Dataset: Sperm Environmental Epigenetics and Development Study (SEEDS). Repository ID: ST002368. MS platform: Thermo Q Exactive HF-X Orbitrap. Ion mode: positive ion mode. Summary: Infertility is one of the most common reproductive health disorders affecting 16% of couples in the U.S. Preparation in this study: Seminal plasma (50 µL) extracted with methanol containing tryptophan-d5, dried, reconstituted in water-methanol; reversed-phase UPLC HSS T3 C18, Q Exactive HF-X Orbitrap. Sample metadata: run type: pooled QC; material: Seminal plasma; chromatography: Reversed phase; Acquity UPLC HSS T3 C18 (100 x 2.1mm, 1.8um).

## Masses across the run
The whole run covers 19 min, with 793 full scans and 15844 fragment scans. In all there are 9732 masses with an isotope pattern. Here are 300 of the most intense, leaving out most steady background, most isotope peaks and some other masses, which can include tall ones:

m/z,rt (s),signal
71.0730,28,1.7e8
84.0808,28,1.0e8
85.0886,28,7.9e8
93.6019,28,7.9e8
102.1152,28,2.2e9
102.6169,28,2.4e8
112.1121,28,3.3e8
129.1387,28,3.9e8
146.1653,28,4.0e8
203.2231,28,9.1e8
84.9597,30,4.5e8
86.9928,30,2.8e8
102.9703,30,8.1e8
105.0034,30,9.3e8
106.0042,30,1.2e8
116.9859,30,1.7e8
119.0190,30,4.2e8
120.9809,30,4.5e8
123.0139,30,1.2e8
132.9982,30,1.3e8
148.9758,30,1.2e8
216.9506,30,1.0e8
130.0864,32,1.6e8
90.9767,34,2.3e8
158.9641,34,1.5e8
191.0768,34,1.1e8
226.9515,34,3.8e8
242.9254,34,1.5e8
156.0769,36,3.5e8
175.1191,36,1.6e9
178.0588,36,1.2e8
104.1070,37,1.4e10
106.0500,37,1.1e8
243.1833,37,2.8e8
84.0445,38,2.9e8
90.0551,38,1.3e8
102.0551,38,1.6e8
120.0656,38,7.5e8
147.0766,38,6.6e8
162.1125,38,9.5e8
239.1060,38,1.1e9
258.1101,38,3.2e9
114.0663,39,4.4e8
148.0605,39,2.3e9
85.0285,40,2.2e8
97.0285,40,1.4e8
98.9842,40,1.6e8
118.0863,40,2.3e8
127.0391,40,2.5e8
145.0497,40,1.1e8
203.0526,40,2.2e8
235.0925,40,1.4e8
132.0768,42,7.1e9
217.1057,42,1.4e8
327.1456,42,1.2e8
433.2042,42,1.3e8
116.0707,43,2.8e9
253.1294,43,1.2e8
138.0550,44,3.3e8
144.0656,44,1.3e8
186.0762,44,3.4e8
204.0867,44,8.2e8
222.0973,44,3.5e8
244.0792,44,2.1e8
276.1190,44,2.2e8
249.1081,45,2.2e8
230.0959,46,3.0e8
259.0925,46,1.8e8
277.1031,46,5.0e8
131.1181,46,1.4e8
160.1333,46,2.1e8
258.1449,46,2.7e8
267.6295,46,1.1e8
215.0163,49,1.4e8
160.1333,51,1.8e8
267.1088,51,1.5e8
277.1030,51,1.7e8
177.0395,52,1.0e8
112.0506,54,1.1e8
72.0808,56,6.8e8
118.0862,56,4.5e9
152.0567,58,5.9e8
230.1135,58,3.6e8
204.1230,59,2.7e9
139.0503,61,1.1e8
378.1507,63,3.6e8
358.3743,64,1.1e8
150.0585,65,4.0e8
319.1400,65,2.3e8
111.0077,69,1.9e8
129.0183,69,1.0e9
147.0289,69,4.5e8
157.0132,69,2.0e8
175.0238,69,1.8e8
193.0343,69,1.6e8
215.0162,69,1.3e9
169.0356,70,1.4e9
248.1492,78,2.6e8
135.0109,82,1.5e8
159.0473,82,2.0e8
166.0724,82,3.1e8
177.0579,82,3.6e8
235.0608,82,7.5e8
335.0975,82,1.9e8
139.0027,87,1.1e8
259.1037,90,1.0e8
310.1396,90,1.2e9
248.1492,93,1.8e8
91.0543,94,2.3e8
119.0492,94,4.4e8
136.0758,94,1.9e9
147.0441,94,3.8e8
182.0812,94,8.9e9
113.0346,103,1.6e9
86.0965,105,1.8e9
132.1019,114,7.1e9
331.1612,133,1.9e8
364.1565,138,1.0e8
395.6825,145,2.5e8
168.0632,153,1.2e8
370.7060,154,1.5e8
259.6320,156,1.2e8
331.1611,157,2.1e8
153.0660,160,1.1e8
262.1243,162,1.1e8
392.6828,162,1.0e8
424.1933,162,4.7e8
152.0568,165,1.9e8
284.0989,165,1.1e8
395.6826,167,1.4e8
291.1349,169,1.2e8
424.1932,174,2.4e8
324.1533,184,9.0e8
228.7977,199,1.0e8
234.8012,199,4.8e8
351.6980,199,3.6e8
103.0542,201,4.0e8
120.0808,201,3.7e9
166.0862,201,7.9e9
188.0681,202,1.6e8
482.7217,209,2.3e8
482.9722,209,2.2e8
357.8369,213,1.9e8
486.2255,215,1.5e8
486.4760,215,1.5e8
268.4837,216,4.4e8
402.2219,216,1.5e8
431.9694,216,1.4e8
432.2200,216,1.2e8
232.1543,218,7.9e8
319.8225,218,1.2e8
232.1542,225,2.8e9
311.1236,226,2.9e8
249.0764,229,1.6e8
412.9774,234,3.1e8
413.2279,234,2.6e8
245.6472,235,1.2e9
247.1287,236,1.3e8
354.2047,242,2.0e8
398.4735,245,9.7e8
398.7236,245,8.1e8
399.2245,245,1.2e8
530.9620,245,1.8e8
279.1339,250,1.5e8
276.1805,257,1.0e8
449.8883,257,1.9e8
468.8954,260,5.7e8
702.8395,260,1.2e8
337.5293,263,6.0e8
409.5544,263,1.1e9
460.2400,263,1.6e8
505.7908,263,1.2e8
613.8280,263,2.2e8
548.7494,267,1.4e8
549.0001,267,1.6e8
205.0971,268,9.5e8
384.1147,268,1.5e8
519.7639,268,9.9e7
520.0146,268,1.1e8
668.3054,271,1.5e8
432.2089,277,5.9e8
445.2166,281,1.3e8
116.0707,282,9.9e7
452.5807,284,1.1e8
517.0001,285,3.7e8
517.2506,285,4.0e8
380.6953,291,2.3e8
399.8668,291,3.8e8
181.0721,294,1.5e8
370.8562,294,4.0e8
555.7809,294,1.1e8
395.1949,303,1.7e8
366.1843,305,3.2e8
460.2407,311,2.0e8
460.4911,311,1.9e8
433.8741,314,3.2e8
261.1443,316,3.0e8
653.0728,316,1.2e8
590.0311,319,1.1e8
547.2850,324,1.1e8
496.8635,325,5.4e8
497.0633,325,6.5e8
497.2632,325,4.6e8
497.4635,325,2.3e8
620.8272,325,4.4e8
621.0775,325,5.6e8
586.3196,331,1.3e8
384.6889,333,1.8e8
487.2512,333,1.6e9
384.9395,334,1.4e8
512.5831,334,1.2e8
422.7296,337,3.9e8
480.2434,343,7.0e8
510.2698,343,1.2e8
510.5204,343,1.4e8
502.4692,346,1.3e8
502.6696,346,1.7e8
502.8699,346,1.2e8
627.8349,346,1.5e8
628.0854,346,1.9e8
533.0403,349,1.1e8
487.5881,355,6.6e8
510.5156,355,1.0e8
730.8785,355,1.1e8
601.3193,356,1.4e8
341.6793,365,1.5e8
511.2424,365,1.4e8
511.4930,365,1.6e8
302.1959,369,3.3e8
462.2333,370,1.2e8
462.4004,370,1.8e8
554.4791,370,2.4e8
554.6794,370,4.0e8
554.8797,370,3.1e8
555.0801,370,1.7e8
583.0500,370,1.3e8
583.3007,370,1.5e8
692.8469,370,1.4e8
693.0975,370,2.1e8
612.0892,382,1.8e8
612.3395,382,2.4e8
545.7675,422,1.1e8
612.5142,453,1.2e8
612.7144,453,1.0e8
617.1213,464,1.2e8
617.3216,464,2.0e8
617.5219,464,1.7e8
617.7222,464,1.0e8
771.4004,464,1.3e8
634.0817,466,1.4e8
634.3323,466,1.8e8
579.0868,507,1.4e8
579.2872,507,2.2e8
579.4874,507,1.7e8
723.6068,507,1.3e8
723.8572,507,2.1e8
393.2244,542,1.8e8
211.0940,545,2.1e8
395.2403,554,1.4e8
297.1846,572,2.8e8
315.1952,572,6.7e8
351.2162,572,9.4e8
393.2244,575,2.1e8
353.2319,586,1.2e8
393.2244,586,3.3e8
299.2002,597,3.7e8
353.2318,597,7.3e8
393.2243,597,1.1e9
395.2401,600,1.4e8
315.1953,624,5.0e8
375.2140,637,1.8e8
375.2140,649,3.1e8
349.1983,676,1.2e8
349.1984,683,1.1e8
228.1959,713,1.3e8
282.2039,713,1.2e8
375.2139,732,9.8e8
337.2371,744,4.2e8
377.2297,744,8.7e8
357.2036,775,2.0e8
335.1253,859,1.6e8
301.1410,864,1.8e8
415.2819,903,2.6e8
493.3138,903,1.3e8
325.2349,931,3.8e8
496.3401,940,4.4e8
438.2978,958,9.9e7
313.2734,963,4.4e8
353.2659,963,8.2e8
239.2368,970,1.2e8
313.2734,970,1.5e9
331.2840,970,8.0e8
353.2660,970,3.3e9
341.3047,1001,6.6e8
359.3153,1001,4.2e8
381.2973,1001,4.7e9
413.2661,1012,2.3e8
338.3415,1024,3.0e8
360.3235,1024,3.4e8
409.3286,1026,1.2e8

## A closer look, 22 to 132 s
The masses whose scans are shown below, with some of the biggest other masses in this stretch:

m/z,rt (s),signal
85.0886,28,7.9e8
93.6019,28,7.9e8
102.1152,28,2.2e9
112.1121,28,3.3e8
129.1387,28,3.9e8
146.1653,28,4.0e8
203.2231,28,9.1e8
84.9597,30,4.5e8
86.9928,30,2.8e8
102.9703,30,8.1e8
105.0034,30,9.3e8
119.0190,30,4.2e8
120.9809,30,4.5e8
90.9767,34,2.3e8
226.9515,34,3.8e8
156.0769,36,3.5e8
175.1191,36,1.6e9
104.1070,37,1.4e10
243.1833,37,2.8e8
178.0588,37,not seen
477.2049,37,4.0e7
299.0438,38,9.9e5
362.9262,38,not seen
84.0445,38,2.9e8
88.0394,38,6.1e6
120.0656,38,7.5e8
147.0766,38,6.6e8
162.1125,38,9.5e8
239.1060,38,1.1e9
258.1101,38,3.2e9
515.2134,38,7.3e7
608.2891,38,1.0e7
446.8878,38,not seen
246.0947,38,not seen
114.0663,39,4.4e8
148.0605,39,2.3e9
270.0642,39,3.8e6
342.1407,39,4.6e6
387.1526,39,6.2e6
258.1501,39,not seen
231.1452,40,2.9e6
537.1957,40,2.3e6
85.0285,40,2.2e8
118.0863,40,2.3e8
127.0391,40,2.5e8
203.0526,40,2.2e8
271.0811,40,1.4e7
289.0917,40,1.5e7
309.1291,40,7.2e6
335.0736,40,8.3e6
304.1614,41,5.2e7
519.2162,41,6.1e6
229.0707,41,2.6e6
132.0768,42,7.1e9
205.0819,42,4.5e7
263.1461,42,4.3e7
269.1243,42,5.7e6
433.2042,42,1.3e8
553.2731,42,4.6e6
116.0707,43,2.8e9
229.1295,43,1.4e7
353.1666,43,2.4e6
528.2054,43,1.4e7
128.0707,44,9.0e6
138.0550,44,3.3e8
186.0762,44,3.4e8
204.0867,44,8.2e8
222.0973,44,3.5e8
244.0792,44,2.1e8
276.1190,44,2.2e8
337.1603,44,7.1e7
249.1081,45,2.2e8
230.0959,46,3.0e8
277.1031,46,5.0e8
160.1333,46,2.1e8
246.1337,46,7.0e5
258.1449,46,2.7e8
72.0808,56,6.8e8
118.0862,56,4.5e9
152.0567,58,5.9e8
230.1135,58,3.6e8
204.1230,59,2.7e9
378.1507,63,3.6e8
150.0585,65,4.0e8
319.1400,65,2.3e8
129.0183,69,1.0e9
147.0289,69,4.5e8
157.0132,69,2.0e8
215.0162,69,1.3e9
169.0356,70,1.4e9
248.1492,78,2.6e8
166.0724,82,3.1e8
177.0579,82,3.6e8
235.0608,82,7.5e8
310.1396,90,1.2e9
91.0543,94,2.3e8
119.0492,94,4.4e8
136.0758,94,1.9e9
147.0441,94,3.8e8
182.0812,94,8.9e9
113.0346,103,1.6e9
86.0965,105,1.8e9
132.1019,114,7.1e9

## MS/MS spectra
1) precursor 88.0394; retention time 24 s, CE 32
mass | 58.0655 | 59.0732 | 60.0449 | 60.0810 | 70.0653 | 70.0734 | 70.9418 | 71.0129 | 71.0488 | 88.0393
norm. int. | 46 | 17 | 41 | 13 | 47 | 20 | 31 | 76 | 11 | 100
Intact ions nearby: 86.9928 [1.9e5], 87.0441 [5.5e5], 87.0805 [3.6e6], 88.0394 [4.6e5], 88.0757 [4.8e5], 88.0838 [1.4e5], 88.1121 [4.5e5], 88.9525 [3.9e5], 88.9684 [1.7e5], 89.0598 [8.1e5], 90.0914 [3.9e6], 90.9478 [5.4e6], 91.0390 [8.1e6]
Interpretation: C3H6NO2+; most likely C3H5NO2 as [M+H]+. No structure assigned. The spectrum may be mixed.

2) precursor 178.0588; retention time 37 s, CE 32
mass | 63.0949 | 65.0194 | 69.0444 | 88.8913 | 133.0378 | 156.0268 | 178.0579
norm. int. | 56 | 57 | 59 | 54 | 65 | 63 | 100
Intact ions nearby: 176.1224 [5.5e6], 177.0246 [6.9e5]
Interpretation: Tentatively histidine, NC(Cc1c[nH]cn1)C(=O)O (C6H9N3O2, [M+Na]+). Some main peaks are unassigned, so the spectrum may be mixed.

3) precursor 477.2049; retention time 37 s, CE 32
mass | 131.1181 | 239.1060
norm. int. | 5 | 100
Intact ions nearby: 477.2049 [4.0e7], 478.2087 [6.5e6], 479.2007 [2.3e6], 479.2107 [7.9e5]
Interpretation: Composition C16H37N4O8S2+; not identified further. Class: Diazinanes.
Assigned peaks:
- m/z 131.1181 C6H15N2O+

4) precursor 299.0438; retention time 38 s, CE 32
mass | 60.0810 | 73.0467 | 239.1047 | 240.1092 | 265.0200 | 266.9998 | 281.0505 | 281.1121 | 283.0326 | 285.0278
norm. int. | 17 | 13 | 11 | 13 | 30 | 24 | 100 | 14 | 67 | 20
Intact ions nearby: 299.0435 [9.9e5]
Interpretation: Composition C8H17KN2NaO4S+; not identified further. This ion alone may not settle the call.

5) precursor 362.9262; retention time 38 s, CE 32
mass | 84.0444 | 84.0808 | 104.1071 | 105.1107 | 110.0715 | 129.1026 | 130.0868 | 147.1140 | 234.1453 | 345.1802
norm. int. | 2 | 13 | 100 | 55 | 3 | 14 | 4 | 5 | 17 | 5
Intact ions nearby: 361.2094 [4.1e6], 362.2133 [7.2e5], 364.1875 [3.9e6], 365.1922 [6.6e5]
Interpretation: Reads as salt cluster ion. This scan alone may not settle the call.

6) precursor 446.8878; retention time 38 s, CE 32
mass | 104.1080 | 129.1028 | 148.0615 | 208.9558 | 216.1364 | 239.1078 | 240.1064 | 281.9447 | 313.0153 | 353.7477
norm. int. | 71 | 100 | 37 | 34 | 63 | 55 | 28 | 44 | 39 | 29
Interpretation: Reads as inorganic or metal-containing ion. This scan alone may not settle the call.

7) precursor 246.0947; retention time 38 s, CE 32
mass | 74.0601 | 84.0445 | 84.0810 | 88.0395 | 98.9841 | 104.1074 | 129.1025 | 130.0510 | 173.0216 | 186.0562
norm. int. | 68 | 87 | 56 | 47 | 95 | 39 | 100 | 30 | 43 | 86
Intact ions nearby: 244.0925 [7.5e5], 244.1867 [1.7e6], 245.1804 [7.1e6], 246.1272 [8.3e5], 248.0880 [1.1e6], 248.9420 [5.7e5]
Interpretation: By mass alone: 104.1074 C5H14NO+, 88.0395 C3H6NO2+, 84.0810 C5H10N+, 84.0445 C4H6NO+, 74.0601 C3H8NO+.

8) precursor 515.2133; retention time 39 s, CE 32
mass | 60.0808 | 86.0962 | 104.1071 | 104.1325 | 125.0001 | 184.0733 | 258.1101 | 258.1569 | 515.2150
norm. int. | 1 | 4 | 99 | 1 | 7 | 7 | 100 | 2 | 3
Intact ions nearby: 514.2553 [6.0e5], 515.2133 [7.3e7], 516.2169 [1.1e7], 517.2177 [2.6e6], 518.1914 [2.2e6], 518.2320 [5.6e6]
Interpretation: Composition C16H41N2O12P2+; not identified further. Class: Glycerophospholipids.
Assigned peaks:
- m/z 515.2150 precursor
- m/z 258.1101 C8H21NO6P+
- m/z 184.0733 C5H15NO4P+
- m/z 125.0001 C2H6O4P+
- m/z 104.1071 C5H14NO+

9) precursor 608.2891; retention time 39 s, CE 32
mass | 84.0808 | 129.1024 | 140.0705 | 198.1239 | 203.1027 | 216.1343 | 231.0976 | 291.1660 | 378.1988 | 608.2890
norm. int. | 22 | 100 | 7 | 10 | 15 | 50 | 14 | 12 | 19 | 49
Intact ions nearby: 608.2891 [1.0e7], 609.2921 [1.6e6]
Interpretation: C23H42N7O12+; most likely C23H41N7O12 as [M+H]+. No structure assigned. Class: Carboxylic acids and derivatives.
Assigned peaks:
- m/z 608.2890 precursor
- m/z 378.1988 C14H28N5O7+
- m/z 291.1660 C11H23N4O5+
- m/z 231.0976 C9H15N2O5+
- m/z 216.1343 C9H18N3O3+
- m/z 203.1027 C8H15N2O4+
- m/z 198.1239 C9H16N3O2+
- m/z 140.0705 C7H10NO2+
- m/z 129.1024 C6H13N2O+
- m/z 84.0808 C5H10N+

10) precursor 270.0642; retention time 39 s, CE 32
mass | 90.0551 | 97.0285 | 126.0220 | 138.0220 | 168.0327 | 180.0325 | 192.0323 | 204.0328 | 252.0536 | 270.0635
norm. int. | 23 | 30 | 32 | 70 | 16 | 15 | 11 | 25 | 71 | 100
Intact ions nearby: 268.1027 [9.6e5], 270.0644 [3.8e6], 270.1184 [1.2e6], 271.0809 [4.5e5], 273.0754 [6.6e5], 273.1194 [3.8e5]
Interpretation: Composition C8H16NO7S+; not identified further. Class: Organic sulfonic acids and derivatives.
Assigned peaks:
- m/z 270.0635 precursor
- m/z 252.0536 C8H14NO6S+ loss of H2O
- m/z 204.0328 C7H10NO4S+
- m/z 192.0323 C6H10NO4S+ loss of C2H6O3
- m/z 180.0325 C5H10NO4S+ loss of C3H6O3
- m/z 168.0327 C4H10NO4S+ loss of C4H6O3
- m/z 138.0220 C3H8NO3S+ loss of C5H8O4
- m/z 126.0220 C2H8NO3S+ loss of C6H8O4
- m/z 97.0285 C5H5O2+
- m/z 90.0551 C3H8NO2+ loss of C5H8O5S

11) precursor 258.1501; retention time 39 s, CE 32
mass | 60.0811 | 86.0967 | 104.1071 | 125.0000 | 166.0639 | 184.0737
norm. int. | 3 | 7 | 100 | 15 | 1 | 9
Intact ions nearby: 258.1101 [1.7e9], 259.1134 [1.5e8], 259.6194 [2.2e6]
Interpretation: By mass alone: 104.1071 C5H14NO+, 86.0967 C5H12N+.

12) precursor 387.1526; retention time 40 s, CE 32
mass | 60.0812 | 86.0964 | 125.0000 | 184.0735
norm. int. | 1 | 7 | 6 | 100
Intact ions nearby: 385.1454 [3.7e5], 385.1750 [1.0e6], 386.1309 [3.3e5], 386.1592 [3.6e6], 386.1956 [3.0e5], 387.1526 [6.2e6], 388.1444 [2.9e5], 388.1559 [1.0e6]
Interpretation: Composition C13H28N2O9P+; not identified further.
Assigned peaks:
- m/z 184.0735 C5H15NO4P+
- m/z 125.0000 C2H6O4P+
- m/z 86.0964 C5H12N+
Candidates for C13H27N2O9P [M+H]+, with the chance of each:
- CC(=O)NC1C(OP(=O)([O-])OCC[N+](C)(C)C)OC(CO)C(O)C1O (in silico) 0.11
- none of these 0.89

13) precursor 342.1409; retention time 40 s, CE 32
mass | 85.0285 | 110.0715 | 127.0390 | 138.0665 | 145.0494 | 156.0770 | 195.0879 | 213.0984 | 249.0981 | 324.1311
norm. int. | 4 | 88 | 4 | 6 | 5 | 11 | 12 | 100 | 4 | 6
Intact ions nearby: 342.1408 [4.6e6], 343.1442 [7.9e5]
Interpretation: C13H20N5O6+; most likely C13H19N5O6 as [M+H]+. No structure assigned. Class: Carboxylic acids and derivatives.
Assigned peaks:
- m/z 324.1311 C13H18N5O5+ loss of H2O
- m/z 213.0984 C8H13N4O3+ loss of C5H7NO3
- m/z 195.0879 C8H11N4O2+ loss of C5H9NO4
- m/z 156.0770 C6H10N3O2+ loss of C7H10N2O4
- m/z 145.0494 C6H9O4+ loss of C7H11N5O2
- m/z 138.0665 C6H8N3O+
- m/z 110.0715 C5H8N3+
Candidates for C13H19N5O6 [M+H]+, with the chance of each:
- NC(CCC(=O)NC(Cc1cnc[nH]1)C(=O)NCC(=O)O)C(=O)O (in silico) 0.22
- none of these 0.78

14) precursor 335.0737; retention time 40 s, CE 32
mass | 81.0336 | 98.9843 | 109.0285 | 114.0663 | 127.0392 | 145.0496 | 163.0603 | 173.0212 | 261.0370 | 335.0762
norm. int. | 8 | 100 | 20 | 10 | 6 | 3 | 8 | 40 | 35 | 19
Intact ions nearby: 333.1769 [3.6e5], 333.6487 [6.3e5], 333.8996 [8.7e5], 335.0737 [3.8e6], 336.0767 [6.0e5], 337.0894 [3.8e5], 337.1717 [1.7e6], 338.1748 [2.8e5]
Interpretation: C9H20O11P+; most likely C9H19O11P as [M+H]+. No structure assigned. Class: Glycerophospholipids.
Assigned peaks:
- m/z 335.0762 precursor
- m/z 261.0370 C6H14O9P+ loss of C3H6O2
- m/z 173.0212 C3H10O6P+ loss of C6H10O5
- m/z 163.0603 C6H11O5+ loss of C3H9O6P
- m/z 127.0392 C6H7O3+
- m/z 109.0285 C6H5O2+
- m/z 98.9843 H4O4P+
- m/z 81.0336 C5H5O+
Candidates for C9H19O11P [M+H]+, with the chance of each:
- Glycerylphosphoinositol, O=P(O)(OCC(O)CO)OC1C(O)C(O)C(O)C(O)C1O 0.39
- O=P(O)(OCC(O)CO)OC1OC(CO)C(O)C(O)C1O 0.04
- O=P(O)(OC(CO)CO)OC1C(O)C(O)C(O)C(O)C1O (in silico) 0.03
- none of these 0.54

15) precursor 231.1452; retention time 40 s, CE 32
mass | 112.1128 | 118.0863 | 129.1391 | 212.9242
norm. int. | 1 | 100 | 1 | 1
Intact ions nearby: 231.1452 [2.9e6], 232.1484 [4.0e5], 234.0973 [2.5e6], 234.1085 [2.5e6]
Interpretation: Composition C9H19N4O3+; not identified further. Class: Carboxylic acids and derivatives.
Assigned peaks:
- m/z 118.0863 C5H12NO2+ loss of C4H7N3O

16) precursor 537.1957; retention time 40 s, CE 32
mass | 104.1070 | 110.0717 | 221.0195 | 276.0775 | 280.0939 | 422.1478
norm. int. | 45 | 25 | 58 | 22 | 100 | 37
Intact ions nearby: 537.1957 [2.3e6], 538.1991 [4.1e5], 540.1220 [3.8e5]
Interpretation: Composition C16H40N2NaO12P2+; not identified further. Class: Glycerophospholipids.
Assigned peaks:
- m/z 104.1070 C5H14NO+

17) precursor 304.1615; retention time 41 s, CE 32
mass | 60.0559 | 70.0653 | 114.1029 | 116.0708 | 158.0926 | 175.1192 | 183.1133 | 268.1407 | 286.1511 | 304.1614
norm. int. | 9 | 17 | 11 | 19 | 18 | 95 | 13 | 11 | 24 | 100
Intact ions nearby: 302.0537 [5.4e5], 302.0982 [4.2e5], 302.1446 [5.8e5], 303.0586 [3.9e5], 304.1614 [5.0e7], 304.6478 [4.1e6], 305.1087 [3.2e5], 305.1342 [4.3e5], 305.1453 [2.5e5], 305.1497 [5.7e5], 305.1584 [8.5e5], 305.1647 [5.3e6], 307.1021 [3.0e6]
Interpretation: Composition C11H22N5O5+; not identified further. Class: Carboxylic acids and derivatives.
Assigned peaks:
- m/z 304.1614 precursor
- m/z 286.1511 C11H20N5O4+ loss of H2O
- m/z 268.1407 C11H18N5O3+ loss of 2 H2O
- m/z 183.1133 C9H15N2O2+ loss of C2H7N3O3
- m/z 175.1192 C6H15N4O2+ loss of C5H7NO3
- m/z 158.0926 C6H12N3O2+ loss of C5H10N2O3
- m/z 116.0708 C5H10NO2+ loss of C6H12N4O3
- m/z 114.1029 C5H12N3+ loss of C6H10N2O5
- m/z 70.0653 C4H8N+

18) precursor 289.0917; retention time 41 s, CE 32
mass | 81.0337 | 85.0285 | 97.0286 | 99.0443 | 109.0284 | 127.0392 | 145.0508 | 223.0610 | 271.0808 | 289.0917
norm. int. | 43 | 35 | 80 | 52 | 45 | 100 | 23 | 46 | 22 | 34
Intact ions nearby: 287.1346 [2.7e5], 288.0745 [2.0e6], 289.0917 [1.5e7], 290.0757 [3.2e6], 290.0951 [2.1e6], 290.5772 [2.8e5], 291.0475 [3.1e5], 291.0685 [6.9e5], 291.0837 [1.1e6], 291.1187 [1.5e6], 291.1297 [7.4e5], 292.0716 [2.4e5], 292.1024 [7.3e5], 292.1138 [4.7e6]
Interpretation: Composition C12H17O8+; not identified further.
Assigned peaks:
- m/z 289.0917 precursor
- m/z 271.0808 C12H15O7+ loss of H2O
- m/z 223.0610 C11H11O5+
- m/z 127.0392 C6H7O3+ loss of C6H10O5
- m/z 109.0284 C6H5O2+ loss of C6H12O6
- m/z 99.0443 C5H7O2+ loss of C7H10O6
- m/z 97.0286 C5H5O2+ loss of C7H12O6
- m/z 85.0285 C4H5O2+
- m/z 81.0337 C5H5O+

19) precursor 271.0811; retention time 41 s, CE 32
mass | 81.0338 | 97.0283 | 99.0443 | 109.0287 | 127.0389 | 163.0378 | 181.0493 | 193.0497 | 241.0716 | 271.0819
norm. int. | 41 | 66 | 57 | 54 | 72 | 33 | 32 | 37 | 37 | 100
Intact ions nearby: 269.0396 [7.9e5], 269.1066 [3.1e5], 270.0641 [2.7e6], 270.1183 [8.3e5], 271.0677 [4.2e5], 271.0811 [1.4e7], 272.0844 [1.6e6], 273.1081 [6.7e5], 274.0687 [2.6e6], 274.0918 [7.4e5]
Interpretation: Comes out with scan 18, which has this ion among its fragments, so it may be a piece broken off in the ion source. Going by this scan only: Composition C12H15O7+; not identified further.
Assigned peaks:
- m/z 271.0819 precursor
- m/z 241.0716 C11H13O6+ loss of CH2O
- m/z 193.0497 C10H9O4+ loss of C2H6O3
- m/z 181.0493 C9H9O4+ loss of C3H6O3
- m/z 127.0389 C6H7O3+ loss of C6H8O4
- m/z 109.0287 C6H5O2+ loss of C6H10O5
- m/z 99.0443 C5H7O2+ loss of C7H8O5
- m/z 97.0283 C5H5O2+ loss of C7H10O5
- m/z 81.0338 C5H5O+ loss of C7H10O6

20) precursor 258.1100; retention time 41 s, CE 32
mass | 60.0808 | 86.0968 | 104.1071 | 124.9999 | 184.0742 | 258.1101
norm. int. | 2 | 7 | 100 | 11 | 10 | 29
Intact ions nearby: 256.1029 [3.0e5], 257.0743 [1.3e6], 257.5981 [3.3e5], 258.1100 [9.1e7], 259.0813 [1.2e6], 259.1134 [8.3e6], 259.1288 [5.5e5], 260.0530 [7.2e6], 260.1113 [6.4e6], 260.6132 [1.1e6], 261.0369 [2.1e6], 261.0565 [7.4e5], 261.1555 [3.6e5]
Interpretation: Neutral formula C8H20NO6P ([M+H]+); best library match Glycero-3-phosphocholine, SMILES C[N+](C)(C)CCOP(=O)([O-])OCC(O)CO. Belongs to Glycerophospholipids.
Assigned peaks:
- m/z 258.1101 precursor
- m/z 184.0742 C5H15NO4P+ loss of C3H6O2
- m/z 124.9999 C2H6O4P+ loss of C6H15NO2
- m/z 104.1071 C5H14NO+ loss of C3H7O5P
- m/z 86.0968 C5H12N+ loss of C3H9O6P
- m/z 60.0808 C3H10N+ loss of C5H11O6P

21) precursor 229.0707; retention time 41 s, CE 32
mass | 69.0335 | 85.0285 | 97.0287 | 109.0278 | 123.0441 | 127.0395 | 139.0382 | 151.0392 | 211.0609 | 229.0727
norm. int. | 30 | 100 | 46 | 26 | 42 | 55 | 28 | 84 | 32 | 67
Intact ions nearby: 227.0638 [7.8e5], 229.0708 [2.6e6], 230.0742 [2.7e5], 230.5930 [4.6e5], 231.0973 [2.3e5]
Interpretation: Composition C10H13O6+; not identified further.
Assigned peaks:
- m/z 229.0727 precursor
- m/z 211.0609 C10H11O5+ loss of H2O
- m/z 151.0392 C8H7O3+ loss of C2H6O3
- m/z 139.0382 C7H7O3+ loss of C3H6O3
- m/z 127.0395 C6H7O3+ loss of C4H6O3
- m/z 123.0441 C7H7O2+ loss of C3H6O4
- m/z 109.0278 C6H5O2+ loss of C4H8O4
- m/z 97.0287 C5H5O2+ loss of C5H8O4
- m/z 85.0285 C4H5O2+ loss of C6H8O4
- m/z 69.0335 C4H5O+ loss of C6H8O5

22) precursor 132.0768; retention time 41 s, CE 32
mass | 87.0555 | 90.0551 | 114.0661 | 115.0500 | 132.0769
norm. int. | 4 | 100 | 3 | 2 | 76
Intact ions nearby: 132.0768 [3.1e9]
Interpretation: Composition C4H10N3O2+; not identified further. Class: Carboxylic acids and derivatives. Possibly formed in the source.
Assigned peaks:
- m/z 132.0769 precursor
- m/z 90.0551 C3H8NO2+ loss of CH2N2

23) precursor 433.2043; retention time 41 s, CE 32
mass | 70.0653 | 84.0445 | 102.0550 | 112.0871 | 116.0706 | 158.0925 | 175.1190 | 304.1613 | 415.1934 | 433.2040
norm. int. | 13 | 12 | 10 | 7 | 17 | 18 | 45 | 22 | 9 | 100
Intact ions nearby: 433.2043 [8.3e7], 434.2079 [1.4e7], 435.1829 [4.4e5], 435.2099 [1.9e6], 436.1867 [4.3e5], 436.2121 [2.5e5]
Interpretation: C16H29N6O8+; most likely C16H28N6O8 as [M+H]+. No structure assigned. Class: Polypeptides.
Assigned peaks:
- m/z 433.2040 precursor
- m/z 415.1934 C16H27N6O7+ loss of H2O
- m/z 304.1613 C11H22N5O5+ loss of C5H7NO3
- m/z 175.1190 C6H15N4O2+
- m/z 158.0925 C6H12N3O2+
- m/z 116.0706 C5H10NO2+
- m/z 112.0871 C5H10N3+
- m/z 102.0550 C4H8NO2+
- m/z 84.0445 C4H6NO+
- m/z 70.0653 C4H8N+
Candidates for C16H28N6O8 [M+H]+, with the chance of each:
- glutamylglutamylarginine, NC(N)=NCCCC(NC(=O)C(CCC(=O)O)NC(=O)C(N)CCC(=O)O)C(=O)O 0.43
- none of these 0.57

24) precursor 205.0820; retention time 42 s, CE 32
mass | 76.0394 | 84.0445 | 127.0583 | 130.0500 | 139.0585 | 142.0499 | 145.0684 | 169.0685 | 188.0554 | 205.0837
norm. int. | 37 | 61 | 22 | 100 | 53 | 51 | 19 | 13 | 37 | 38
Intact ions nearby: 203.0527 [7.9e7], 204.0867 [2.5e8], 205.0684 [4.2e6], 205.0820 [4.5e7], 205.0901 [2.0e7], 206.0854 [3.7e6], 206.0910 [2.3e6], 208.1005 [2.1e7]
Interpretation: C7H13N2O5+; most likely C7H12N2O5 as [M+H]+. No structure assigned. Class: Carboxylic acids and derivatives.
Assigned peaks:
- m/z 205.0837 precursor
- m/z 188.0554 C7H10NO5+ loss of NH3
- m/z 142.0499 C6H8NO3+ loss of CH5NO2
- m/z 130.0500 C5H8NO3+ loss of C2H5NO2
- m/z 84.0445 C4H6NO+ loss of C3H7NO4
- m/z 76.0394 C2H6NO2+ loss of C5H7NO3
Candidates for C7H12N2O5 [M+H]+, with the chance of each:
- Glutamylglycine, NC(CCC(=O)NCC(=O)O)C(=O)O 0.24
- glycyl-glutamate, NCC(=O)NC(CCC(=O)O)C(=O)O 0.09
- none of these 0.67

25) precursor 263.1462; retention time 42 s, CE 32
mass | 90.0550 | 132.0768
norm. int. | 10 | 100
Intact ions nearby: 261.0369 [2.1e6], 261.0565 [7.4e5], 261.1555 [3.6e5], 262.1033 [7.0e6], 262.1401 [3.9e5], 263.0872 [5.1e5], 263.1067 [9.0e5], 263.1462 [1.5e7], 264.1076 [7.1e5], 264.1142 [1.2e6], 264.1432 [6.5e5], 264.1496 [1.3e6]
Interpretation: Composition C8H19N6O4+; not identified further. Class: Carboxylic acids and derivatives.
Assigned peaks:
- m/z 132.0768 C4H10N3O2+ loss of C4H9N3O2
- m/z 90.0550 C3H8NO2+ loss of C5H11N5O2

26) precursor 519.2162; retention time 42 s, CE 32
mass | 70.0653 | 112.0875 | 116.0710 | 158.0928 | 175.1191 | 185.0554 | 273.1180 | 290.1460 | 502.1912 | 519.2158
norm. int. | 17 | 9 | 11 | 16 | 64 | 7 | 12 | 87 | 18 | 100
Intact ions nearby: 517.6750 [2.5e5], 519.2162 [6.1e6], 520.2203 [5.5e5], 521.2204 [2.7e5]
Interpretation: C18H31N8O10+; most likely C18H30N8O10 as [M+H]+. No structure assigned.
Assigned peaks:
- m/z 519.2158 precursor
- m/z 502.1912 C18H28N7O10+ loss of NH3
- m/z 290.1460 C10H20N5O5+
- m/z 273.1180 C9H21O9+
- m/z 185.0554 C7H9N2O4+
- m/z 175.1191 C6H15N4O2+
- m/z 158.0928 C6H12N3O2+
- m/z 116.0710 C5H10NO2+
- m/z 112.0875 C5H10N3+
- m/z 70.0653 C4H8N+
Candidates for C18H30N8O10 [M+H]+, with the chance of each:
- N=C(N)NCCCC(NC(=O)C(CC(=O)O)NC(=O)C(CC(=O)O)NC(=O)C(N)CC(N)=O)C(=O)O (in silico) 0.07
- N=C(N)NCCCC(NC(=O)CC(NC(=O)C(CC(=O)O)NC(=O)C(N)CC(N)=O)C(=O)O)C(=O)O (in silico) 0.03
- none of these 0.90

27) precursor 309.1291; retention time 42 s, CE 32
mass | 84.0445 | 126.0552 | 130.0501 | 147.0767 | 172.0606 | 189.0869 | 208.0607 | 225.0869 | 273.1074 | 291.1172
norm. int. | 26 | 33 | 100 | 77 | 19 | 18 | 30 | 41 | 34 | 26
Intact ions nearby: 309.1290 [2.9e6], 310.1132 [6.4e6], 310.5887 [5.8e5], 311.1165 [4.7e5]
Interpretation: C11H21N2O8+; most likely C11H20N2O8 as [M+H]+. No structure assigned. Class: Carboxylic acids and derivatives.
Assigned peaks:
- m/z 273.1074 C11H17N2O6+ loss of 2 H2O
- m/z 225.0869 C10H13N2O4+
- m/z 208.0607 C10H10NO4+
- m/z 189.0869 C7H13N2O4+ loss of C4H8O4
- m/z 172.0606 C7H10NO4+ loss of C4H11NO4
- m/z 147.0767 C5H11N2O3+ loss of C6H10O5
- m/z 130.0501 C5H8NO3+ loss of C6H13NO5
- m/z 126.0552 C6H8NO2+ loss of C5H13NO6
- m/z 84.0445 C4H6NO+
Candidates for C11H20N2O8 [M+H]+, with the chance of each:
- NC(=O)CCC(NCC1(O)OCC(O)C(O)C1O)C(=O)O 0.12
- NC(=O)CCC(NCC(=O)C(O)C(O)C(O)CO)C(=O)O 0.10
- NC(=O)CCC(NC(C=O)C(O)C(O)C(O)CO)C(=O)O (in silico) 0.09
- NC(=O)CCC(NC1OC(CO)C(O)C(O)C1O)C(=O)O 0.05
- none of these 0.64

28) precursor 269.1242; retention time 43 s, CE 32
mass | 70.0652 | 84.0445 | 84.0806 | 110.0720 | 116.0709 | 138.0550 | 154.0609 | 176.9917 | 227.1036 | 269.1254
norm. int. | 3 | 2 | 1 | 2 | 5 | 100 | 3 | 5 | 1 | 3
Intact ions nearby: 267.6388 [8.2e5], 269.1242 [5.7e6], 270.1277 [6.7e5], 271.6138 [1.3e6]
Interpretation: Ion formula probably C11H17N4O4+.
Assigned peaks:
- m/z 269.1254 precursor
- m/z 138.0550 C7H8NO2+ loss of C4H9N3O2
- m/z 116.0709 C5H10NO2+ loss of C6H7N3O2

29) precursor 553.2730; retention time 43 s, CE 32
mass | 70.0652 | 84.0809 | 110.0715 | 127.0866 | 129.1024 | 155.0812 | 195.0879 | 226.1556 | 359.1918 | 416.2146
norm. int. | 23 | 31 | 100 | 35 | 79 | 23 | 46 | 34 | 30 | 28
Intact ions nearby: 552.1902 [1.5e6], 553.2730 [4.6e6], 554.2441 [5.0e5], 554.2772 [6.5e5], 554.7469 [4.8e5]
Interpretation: C23H37N8O8+; most likely C23H36N8O8 as [M+H]+. No structure assigned. Class: Polypeptides.
Assigned peaks:
- m/z 416.2146 C17H30N5O7+ loss of C6H7N3O
- m/z 359.1918 C15H27N4O6+ loss of C8H10N4O2
- m/z 226.1556 C11H20N3O2+
- m/z 195.0879 C8H11N4O2+
- m/z 155.0812 C7H11N2O2+
- m/z 129.1024 C6H13N2O+
- m/z 127.0866 C6H11N2O+
- m/z 110.0715 C5H8N3+
- m/z 84.0809 C5H10N+
- m/z 70.0652 C4H8N+

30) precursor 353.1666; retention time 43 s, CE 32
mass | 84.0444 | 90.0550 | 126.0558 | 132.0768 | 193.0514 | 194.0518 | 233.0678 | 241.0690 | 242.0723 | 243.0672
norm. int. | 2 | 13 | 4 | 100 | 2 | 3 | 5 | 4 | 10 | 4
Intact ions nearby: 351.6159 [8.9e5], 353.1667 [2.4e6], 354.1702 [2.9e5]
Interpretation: Composition C12H25N4O8+; not identified further. This ion alone may not settle the call.
Assigned peaks:
- m/z 132.0768 C4H10N3O2+
- m/z 90.0550 C3H8NO2+

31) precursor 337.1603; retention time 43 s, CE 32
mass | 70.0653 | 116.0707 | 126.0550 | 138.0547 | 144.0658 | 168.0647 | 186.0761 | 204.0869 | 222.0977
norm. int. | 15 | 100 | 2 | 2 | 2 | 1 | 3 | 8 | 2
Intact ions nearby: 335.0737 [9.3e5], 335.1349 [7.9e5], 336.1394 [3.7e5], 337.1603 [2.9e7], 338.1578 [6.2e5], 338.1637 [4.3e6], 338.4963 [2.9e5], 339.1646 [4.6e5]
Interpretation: Ion formula probably C13H25N2O8+.
Assigned peaks:
- m/z 204.0869 C8H14NO5+ loss of C5H11NO3
- m/z 116.0707 C5H10NO2+
- m/z 70.0653 C4H8N+
Candidates for C13H24N2O8 [M+H]+, with the chance of each:
- CC(=O)NC1C(O)OC(CO)C(O)C1OC(C)CNCC(=O)O 0.43
- none of these 0.57

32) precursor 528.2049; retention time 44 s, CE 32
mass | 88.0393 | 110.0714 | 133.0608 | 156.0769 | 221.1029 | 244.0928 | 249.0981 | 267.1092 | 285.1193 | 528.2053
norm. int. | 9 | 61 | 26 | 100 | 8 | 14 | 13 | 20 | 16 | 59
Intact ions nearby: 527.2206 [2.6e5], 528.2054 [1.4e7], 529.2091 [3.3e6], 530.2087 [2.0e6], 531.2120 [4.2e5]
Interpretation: C20H30N7O10+; most likely C20H29N7O10 as [M+H]+. No structure assigned. Class: Polypeptides.
Assigned peaks:
- m/z 528.2053 precursor
- m/z 285.1193 C11H17N4O5+
- m/z 267.1092 C11H15N4O4+
- m/z 249.0981 C11H13N4O3+
- m/z 244.0928 C9H14N3O5+
- m/z 156.0769 C6H10N3O2+
- m/z 133.0608 C4H9N2O3+
- m/z 110.0714 C5H8N3+
- m/z 88.0393 C3H6NO2+
Candidates for C20H29N7O10 [M+H]+, with the chance of each:
- NC(=O)CCC(NC(=O)C(N)CC(=O)O)C(=O)NC(CCC(=O)O)C(=O)NC(Cc1cnc[nH]1)C(=O)O (in silico) 0.21
- none of these 0.79

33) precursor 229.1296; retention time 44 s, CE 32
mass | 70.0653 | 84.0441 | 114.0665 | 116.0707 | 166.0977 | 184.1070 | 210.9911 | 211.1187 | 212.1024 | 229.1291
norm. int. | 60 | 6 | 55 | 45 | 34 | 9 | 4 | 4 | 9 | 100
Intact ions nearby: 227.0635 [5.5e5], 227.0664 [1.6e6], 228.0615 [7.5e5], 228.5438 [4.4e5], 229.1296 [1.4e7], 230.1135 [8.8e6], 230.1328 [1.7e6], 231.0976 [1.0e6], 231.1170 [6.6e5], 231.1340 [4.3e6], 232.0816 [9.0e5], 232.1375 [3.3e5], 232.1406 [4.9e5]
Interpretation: N(delta)-(5-Methyl-4-oxo-2-imidazolin-2-yl)ornithine, C9H16N4O3, [M+H]+, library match (level 2). SMILES CC1N=C(NCCCC(N)C(=O)O)NC1=O Ambiguous: Cc1[nH]c(NCCCC(N)C(=O)O)nc1O fits too. Belongs to Carboxylic acids and derivatives.
Assigned peaks:
- m/z 229.1291 precursor
- m/z 212.1024 C9H14N3O3+ loss of NH3
- m/z 211.1187 C9H15N4O2+ loss of H2O
- m/z 166.0977 C8H12N3O+ loss of CH5NO2
- m/z 116.0707 C5H10NO2+ loss of C4H7N3O
- m/z 114.0665 C4H8N3O+ loss of C5H9NO2
- m/z 70.0653 C4H8N+ loss of C5H9N3O3

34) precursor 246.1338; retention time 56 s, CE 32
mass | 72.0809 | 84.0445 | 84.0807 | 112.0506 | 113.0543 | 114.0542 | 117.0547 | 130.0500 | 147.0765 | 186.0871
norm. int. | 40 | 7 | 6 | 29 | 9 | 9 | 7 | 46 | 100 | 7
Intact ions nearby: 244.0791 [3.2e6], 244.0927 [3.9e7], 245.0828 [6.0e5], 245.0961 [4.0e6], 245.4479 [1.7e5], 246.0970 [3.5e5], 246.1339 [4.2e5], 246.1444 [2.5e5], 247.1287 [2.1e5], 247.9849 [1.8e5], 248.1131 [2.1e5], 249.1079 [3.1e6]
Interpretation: Ion formula probably C11H20NO5+. This spectrum alone may not be enough to confirm it. The spectrum may be mixed.

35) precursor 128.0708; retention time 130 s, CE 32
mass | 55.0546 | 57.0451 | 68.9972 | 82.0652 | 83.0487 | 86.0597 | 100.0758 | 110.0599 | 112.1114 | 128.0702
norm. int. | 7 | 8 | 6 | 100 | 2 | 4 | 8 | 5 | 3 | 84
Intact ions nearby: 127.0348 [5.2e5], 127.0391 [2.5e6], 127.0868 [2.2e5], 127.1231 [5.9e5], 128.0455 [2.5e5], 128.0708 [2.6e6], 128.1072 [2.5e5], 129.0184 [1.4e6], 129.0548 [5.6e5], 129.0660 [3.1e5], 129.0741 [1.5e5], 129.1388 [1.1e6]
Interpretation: Composition C6H10NO2+; not identified further. Class: Carboxylic acids and derivatives.
Assigned peaks:
- m/z 128.0702 precursor
- m/z 110.0599 C6H8NO+ loss of H2O
- m/z 100.0758 C5H10NO+ loss of CO
- m/z 82.0652 C5H8N+ loss of CH2O2
- m/z 68.9972 C3HO2+ loss of C3H9N
- m/z 55.0546 C4H7+ loss of C2H3NO2

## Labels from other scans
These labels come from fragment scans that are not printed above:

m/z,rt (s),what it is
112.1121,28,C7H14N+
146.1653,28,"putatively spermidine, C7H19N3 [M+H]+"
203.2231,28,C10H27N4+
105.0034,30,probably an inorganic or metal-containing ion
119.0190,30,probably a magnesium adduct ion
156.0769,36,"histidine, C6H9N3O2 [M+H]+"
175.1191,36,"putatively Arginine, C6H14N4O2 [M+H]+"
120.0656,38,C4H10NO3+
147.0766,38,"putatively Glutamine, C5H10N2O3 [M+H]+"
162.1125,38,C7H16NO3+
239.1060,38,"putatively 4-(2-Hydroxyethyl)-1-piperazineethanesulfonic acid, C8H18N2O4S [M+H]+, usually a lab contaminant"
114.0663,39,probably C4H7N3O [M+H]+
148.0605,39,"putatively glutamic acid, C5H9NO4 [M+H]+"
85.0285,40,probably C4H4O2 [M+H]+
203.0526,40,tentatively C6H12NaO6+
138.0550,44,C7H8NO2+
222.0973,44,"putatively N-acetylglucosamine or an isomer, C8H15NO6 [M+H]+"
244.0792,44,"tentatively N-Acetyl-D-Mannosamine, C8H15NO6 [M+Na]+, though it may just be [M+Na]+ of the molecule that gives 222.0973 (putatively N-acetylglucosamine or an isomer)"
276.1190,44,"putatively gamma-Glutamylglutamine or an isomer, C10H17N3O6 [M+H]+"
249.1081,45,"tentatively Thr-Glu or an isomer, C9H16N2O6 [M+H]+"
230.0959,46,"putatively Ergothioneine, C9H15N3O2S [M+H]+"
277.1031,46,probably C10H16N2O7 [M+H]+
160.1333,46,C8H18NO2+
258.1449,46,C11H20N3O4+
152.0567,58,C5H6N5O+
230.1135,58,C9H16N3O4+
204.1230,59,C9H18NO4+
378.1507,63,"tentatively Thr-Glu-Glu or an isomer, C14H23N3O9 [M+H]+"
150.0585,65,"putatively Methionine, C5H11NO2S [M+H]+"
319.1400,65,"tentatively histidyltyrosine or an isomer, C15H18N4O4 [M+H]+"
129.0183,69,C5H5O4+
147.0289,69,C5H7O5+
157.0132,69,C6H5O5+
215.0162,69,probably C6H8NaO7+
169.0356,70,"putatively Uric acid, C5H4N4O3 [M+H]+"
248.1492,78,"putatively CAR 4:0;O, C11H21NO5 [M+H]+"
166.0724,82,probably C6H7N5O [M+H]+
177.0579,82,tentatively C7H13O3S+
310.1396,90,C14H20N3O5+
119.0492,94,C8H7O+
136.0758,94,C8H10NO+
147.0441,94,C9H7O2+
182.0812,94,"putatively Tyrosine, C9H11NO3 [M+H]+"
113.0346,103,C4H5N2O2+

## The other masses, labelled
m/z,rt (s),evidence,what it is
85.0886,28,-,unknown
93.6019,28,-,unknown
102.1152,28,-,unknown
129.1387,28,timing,probably [M+H-NH3]+ of the molecule that gives 146.1653 (putatively spermidine)
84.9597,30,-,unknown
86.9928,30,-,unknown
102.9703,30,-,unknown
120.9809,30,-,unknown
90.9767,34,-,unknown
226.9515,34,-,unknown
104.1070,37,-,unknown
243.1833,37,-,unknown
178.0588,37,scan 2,"tentatively histidine, C6H9N3O2 [M+Na]+ (the spectrum may be mixed) (not in the survey scan, so doubtful)"
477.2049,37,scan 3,C16H37N4O8S2+
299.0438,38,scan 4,probably C8H17KN2NaO4S+
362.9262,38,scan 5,"probably a salt cluster ion (not in the survey scan, so doubtful)"
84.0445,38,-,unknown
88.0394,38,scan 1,probably C3H5NO2 [M+H]+ (the spectrum may be mixed)
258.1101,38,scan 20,"putatively Glycero-3-phosphocholine, C8H20NO6P [M+H]+"
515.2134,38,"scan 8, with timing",probably [2M+H]+ of the molecule that gives 258.1101 (putatively Glycero-3-phosphocholine)
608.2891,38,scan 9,probably C23H41N7O12 [M+H]+
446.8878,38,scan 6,"probably an inorganic or metal-containing ion (not in the survey scan, so doubtful)"
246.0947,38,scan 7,unknown
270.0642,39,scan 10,C8H16NO7S+
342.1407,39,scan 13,probably C13H19N5O6 [M+H]+
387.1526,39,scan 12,C13H28N2O9P+
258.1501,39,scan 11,unknown
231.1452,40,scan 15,C9H19N4O3+
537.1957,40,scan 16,C16H40N2NaO12P2+
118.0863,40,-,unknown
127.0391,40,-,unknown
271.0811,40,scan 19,C12H15O7+
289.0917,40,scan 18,C12H17O8+
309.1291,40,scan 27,probably C11H20N2O8 [M+H]+
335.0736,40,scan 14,probably C9H19O11P [M+H]+
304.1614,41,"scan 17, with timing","C11H22N5O5+, probably an in-source fragment of the molecule that gives 433.2042 (C16H28N6O8)"
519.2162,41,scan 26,probably C18H30N8O10 [M+H]+
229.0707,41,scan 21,C10H13O6+
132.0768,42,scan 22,C4H10N3O2+
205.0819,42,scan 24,probably C7H12N2O5 [M+H]+
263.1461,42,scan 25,C8H19N6O4+
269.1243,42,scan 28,tentatively C11H17N4O4+
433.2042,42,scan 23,probably C16H28N6O8 [M+H]+
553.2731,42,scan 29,probably C23H36N8O8 [M+H]+
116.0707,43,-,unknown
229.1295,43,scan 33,"putatively N(delta)-(5-Methyl-4-oxo-2-imidazolin-2-yl)ornithine or an isomer, C9H16N4O3 [M+H]+"
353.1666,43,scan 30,probably C12H25N4O8+
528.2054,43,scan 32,probably C20H29N7O10 [M+H]+
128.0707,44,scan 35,C6H10NO2+
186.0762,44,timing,probably [M+H-2H2O]+ of the molecule that gives 222.0973 (putatively N-acetylglucosamine or an isomer)
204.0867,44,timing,probably [M+H-H2O]+ of the molecule that gives 222.0973 (putatively N-acetylglucosamine or an isomer)
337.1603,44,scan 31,tentatively C13H25N2O8+
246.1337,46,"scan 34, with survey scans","probably an isotope peak of 244.1292, and not the ion that its scan alone suggests"
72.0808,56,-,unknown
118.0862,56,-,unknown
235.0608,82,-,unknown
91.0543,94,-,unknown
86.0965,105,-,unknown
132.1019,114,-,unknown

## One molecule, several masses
- At 28 s, 2 masses probably come from one molecule, putatively spermidine (C7H19N3): 146.1653 [M+H]+ and 129.1387 [M+H-NH3]+.
- At 38 s, 2 masses probably come from one molecule, putatively Glycero-3-phosphocholine (C8H20NO6P): 258.1101 [M+H]+ and 515.2134 [2M+H]+.
- At 42 s, 2 masses probably come from one molecule, C16H28N6O8: 433.2042 [M+H]+ and 304.1614 fragment.
- At 44 s, 3 masses probably come from one molecule, putatively N-acetylglucosamine or an isomer (C8H15NO6): 222.0973 [M+H]+, 204.0867 [M+H-H2O]+ and 186.0762 [M+H-2H2O]+.